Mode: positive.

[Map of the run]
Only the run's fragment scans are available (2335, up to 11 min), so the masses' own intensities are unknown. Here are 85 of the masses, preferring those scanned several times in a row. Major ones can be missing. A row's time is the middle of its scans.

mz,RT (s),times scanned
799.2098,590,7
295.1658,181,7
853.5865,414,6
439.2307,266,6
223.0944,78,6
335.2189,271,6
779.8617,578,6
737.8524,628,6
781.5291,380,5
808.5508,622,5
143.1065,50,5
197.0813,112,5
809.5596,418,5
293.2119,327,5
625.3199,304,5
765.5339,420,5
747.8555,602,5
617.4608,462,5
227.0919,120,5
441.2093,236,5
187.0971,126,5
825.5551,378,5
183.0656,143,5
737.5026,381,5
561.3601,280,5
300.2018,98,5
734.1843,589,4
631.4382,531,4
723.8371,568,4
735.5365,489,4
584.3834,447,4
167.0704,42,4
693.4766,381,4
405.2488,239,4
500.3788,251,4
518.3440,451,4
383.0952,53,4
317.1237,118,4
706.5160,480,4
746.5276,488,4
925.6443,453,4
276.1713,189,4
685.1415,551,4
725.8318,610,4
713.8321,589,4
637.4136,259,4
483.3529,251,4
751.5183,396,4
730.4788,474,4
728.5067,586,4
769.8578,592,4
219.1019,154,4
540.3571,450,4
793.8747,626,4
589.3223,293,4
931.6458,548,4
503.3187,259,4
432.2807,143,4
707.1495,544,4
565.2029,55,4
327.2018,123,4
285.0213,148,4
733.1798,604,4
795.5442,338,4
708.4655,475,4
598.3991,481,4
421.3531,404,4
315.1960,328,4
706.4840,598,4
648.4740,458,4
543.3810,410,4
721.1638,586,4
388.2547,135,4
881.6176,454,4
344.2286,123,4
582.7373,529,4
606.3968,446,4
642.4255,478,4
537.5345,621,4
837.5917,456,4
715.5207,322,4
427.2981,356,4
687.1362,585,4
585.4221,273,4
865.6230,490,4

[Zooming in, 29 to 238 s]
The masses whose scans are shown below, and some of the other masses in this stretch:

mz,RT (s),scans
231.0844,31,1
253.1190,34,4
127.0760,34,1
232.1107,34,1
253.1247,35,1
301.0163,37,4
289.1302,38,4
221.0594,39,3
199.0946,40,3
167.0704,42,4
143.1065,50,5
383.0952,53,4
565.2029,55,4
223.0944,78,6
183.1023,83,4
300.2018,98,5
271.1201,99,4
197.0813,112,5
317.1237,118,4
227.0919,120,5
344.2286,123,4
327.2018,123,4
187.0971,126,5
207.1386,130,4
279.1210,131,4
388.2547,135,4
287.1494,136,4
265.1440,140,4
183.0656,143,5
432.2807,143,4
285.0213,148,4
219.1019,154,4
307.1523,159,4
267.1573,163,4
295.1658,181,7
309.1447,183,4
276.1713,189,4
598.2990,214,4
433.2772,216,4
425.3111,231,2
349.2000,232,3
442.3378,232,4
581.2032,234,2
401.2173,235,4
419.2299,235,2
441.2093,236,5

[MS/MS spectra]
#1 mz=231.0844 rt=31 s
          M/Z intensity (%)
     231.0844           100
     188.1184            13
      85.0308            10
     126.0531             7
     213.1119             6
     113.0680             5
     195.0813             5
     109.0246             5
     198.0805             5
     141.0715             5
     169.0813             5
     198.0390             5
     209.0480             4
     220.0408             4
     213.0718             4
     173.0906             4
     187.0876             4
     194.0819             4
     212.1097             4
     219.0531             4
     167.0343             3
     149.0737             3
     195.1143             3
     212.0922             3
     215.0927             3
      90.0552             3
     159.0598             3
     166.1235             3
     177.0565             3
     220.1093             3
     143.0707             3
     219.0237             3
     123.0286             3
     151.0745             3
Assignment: Low-mass fragments fit 90.0552 C3H8NO2+.

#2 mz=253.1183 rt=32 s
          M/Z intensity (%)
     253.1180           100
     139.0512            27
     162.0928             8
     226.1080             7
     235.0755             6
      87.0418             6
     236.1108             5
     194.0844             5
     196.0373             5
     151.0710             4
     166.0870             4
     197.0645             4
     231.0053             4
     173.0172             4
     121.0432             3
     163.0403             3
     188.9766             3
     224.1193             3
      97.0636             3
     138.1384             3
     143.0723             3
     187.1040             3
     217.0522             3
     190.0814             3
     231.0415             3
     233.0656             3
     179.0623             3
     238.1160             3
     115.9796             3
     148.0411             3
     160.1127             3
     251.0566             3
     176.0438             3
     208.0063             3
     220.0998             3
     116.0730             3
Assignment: Neutral losses: HCN to 226.1080. Ion formula probably C12H17N2O4+. This scan alone may not settle the call.

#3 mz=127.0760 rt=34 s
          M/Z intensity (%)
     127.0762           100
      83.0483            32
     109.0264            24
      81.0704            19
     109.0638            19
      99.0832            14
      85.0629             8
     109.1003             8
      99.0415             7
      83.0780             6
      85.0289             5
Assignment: Neutral losses: C3H6 to 85.0289, CH2O2 to 81.0704. Ion formula probably C7H11O2+. This scan alone may not settle the call.

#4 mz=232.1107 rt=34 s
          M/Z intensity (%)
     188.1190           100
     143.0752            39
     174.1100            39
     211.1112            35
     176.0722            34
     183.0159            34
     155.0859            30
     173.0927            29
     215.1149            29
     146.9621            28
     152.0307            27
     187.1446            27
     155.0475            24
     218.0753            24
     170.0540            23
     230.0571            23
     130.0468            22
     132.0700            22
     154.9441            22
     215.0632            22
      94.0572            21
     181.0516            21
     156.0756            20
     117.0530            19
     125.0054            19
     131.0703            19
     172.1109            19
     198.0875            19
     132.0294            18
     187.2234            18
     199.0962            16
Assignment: Low-mass fragments fit 155.0859 C12H11+.

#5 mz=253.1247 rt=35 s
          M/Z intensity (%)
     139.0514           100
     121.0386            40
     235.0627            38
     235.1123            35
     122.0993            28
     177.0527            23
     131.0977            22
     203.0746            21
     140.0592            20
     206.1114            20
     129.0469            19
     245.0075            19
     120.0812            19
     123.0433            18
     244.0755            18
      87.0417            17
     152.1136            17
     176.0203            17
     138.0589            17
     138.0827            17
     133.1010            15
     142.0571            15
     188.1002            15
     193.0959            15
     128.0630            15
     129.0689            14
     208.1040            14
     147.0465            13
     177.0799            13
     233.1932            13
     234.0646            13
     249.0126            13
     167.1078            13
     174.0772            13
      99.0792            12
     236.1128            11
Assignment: Neutral losses: CH3NO to 208.1040. Low-mass fragments fit 133.1010 C10H13+.

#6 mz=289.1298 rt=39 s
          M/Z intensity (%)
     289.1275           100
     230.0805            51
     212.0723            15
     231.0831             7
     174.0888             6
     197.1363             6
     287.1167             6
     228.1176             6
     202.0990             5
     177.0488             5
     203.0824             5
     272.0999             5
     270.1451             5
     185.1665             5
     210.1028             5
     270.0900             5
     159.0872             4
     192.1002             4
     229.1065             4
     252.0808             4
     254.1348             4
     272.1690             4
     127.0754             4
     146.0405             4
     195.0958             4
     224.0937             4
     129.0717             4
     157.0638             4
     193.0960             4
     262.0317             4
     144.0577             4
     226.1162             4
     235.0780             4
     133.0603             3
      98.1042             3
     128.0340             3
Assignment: Low-mass fragments fit 128.0340 C5H6NO3+, 127.0754 C7H11O2+.

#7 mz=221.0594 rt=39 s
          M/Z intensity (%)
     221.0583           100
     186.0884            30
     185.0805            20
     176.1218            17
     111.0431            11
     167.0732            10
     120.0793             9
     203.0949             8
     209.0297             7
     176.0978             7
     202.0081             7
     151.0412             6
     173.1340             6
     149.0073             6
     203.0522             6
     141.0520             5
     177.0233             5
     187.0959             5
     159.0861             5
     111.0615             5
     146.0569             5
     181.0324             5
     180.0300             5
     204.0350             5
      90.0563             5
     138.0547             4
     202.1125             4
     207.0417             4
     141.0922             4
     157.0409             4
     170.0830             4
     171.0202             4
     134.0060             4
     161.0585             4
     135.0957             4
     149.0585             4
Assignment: Ion formula probably C10H10ClN4+. This scan alone may not settle the call.

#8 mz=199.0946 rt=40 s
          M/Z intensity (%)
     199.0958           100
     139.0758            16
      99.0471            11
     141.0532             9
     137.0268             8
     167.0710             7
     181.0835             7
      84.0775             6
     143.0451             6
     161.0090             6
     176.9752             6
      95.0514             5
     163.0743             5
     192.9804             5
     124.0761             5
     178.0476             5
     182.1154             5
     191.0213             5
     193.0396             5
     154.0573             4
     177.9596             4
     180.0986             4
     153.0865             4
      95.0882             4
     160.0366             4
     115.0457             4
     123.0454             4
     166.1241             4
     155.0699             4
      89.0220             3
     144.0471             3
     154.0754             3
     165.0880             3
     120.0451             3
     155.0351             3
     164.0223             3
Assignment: Neutral losses: H2O to 181.0835, 2 H2O to 163.0743. Low-mass fragments fit 143.0451 C5H7N2O3+, 124.0761 C7H10NO+.

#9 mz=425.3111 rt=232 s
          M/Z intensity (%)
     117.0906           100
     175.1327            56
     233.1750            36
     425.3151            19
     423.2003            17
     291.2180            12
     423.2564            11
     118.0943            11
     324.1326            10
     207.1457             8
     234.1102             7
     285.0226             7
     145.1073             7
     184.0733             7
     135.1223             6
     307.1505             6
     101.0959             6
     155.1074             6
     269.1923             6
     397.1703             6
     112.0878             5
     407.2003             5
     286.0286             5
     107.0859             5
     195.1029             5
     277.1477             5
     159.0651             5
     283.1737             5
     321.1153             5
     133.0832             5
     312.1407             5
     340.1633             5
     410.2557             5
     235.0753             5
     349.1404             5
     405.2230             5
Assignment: [M+H]+ of C21H44O8, probably PPG (7), CC(O)COC(C)COC(C)COC(C)COC(C)COC(C)COC(C)CO. Confidence 0.83.
Possible structures for C21H44O8 [M+H]+ (probability):
0.83 PPG (7), CC(O)COC(C)COC(C)COC(C)COC(C)COC(C)COC(C)CO
0.17 not listed

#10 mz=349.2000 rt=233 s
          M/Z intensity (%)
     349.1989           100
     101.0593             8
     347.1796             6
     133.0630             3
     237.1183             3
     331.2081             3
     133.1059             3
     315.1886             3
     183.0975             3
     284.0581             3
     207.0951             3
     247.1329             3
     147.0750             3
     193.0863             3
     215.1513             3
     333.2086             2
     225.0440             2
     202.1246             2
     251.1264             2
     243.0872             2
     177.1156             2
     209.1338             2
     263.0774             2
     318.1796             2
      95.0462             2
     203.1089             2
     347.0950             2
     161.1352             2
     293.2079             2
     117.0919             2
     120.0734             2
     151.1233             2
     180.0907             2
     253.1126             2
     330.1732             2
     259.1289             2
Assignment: Low-mass fragments fit 151.1233 C9H15N2+, 101.0593 C5H9O2+.

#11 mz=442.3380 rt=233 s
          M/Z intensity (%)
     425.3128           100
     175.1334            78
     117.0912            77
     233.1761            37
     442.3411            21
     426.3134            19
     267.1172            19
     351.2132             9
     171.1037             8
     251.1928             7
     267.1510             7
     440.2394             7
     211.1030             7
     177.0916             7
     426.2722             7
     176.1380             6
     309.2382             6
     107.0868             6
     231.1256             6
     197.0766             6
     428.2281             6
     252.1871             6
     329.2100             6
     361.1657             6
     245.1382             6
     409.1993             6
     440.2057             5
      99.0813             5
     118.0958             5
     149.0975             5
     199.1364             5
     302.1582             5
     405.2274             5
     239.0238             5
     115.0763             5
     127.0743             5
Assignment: Appears at about the same time as scan 9, and together they fit one molecule, C21H44O8, as [M+H]+ there and [M+NH4]+ here. The ion is then C21H48NO8+.

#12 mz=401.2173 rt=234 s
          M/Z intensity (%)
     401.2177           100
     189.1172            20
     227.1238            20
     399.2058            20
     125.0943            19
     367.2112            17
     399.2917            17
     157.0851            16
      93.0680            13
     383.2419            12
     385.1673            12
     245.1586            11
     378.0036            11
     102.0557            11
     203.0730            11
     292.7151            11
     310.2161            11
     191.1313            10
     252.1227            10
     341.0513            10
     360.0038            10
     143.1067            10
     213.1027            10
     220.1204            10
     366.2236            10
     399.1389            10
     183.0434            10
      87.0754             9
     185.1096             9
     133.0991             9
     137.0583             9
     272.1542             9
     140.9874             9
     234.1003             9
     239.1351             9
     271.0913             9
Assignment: Ion formula probably C20H33O8+. This scan alone may not settle the call. Some main peaks are unassigned, so the spectrum may be mixed.

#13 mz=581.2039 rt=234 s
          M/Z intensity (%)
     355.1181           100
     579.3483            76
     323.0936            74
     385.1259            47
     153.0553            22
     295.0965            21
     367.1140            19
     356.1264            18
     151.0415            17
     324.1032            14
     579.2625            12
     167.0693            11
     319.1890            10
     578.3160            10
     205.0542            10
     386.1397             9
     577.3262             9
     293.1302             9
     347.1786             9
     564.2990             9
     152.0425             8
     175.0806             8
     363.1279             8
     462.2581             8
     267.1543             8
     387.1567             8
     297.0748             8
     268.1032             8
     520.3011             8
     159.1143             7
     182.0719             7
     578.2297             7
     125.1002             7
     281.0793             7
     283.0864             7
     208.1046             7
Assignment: Ion formula probably C27H32F3N4O5S+. Confidence 0.59.

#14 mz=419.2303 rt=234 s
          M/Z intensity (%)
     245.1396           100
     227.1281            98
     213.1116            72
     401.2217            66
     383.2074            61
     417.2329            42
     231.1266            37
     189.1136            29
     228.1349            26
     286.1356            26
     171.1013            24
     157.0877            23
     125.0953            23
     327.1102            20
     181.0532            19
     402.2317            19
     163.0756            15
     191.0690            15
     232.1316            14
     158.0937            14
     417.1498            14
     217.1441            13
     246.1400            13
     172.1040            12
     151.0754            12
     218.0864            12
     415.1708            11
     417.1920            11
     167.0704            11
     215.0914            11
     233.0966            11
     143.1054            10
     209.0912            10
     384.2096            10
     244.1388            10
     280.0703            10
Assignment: Ion formula probably C21H31N4O5+. This scan alone may not settle the call. Confidence 0.79.

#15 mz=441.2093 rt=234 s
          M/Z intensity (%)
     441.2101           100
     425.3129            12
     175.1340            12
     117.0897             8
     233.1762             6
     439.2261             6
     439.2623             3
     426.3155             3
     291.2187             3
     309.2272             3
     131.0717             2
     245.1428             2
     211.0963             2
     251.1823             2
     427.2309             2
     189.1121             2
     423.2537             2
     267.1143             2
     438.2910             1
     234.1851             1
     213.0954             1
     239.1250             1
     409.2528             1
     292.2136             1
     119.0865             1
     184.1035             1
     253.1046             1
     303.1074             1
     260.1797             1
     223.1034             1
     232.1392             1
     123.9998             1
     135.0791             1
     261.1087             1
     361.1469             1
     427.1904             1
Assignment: Ion formula probably C20H34NaO9+. This ion alone may not settle the call.

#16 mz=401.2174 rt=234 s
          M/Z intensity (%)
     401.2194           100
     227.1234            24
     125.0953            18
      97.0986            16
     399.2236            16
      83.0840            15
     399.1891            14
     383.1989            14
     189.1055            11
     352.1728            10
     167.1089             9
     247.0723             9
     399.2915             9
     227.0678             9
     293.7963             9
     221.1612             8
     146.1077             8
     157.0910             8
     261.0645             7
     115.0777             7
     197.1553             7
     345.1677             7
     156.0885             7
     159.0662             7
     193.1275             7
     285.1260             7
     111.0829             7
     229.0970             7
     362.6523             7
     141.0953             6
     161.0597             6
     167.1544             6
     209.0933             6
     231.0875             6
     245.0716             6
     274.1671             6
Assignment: Ion formula probably C20H33O8+. This scan alone may not settle the call.

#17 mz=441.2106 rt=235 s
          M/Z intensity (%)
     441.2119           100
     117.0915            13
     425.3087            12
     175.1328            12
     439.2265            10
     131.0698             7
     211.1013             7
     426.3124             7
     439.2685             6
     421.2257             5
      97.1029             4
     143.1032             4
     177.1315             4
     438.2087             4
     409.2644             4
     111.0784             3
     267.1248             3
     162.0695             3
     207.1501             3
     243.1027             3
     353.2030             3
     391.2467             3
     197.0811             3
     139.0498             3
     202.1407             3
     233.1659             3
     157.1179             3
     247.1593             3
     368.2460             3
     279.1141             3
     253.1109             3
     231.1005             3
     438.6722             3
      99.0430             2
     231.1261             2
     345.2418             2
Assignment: Ion formula probably C20H34NaO9+. This ion alone may not settle the call.

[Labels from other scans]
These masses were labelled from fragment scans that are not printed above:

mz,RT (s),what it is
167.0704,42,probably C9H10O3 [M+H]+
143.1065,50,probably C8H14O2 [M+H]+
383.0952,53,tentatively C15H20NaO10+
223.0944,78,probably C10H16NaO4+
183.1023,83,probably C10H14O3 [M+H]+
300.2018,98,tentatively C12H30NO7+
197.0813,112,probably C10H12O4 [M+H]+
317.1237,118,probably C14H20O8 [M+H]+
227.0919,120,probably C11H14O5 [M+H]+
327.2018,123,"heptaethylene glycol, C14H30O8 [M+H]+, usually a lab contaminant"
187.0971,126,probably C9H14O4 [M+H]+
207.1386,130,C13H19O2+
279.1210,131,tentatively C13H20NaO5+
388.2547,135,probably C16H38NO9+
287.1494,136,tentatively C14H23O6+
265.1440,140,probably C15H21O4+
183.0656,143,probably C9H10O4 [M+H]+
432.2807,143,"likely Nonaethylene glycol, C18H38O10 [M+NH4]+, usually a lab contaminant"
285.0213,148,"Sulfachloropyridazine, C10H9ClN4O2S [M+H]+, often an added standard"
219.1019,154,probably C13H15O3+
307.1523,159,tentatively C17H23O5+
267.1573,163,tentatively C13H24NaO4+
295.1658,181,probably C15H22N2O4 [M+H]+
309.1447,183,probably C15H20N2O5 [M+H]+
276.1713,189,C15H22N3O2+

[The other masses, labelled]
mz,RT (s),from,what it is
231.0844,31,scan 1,unassigned
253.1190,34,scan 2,tentatively C12H17N2O4+
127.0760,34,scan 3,tentatively C7H11O2+
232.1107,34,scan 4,unassigned
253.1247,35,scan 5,unassigned
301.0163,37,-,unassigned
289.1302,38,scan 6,unassigned
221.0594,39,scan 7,tentatively C10H10ClN4+
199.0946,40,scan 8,unassigned
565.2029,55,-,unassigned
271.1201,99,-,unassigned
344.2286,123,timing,"probably [M+NH4]+ of the molecule that gives 327.2018 (heptaethylene glycol), usually a lab contaminant"
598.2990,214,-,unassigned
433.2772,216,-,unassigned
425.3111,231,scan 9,"likely PPG (7), C21H44O8 [M+H]+, usually a lab contaminant"
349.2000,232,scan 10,unassigned
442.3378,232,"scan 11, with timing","probably [M+NH4]+ of the molecule that gives 425.3111 (likely PPG (7)), usually a lab contaminant"
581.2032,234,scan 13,tentatively C27H32F3N4O5S+
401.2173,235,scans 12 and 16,tentatively C20H33O8+ (the spectrum may be mixed)
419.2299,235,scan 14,tentatively C21H31N4O5+
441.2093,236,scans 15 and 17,tentatively C20H34NaO9+

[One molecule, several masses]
- At 123 s, 2 masses probably come from one molecule, heptaethylene glycol (C14H30O8), usually a lab contaminant: 327.2018 [M+H]+ and 344.2286 [M+NH4]+.
- At 231 s, 2 masses probably come from one molecule, likely PPG (7) (C21H44O8), usually a lab contaminant: 425.3111 [M+H]+ and 442.3378 [M+NH4]+.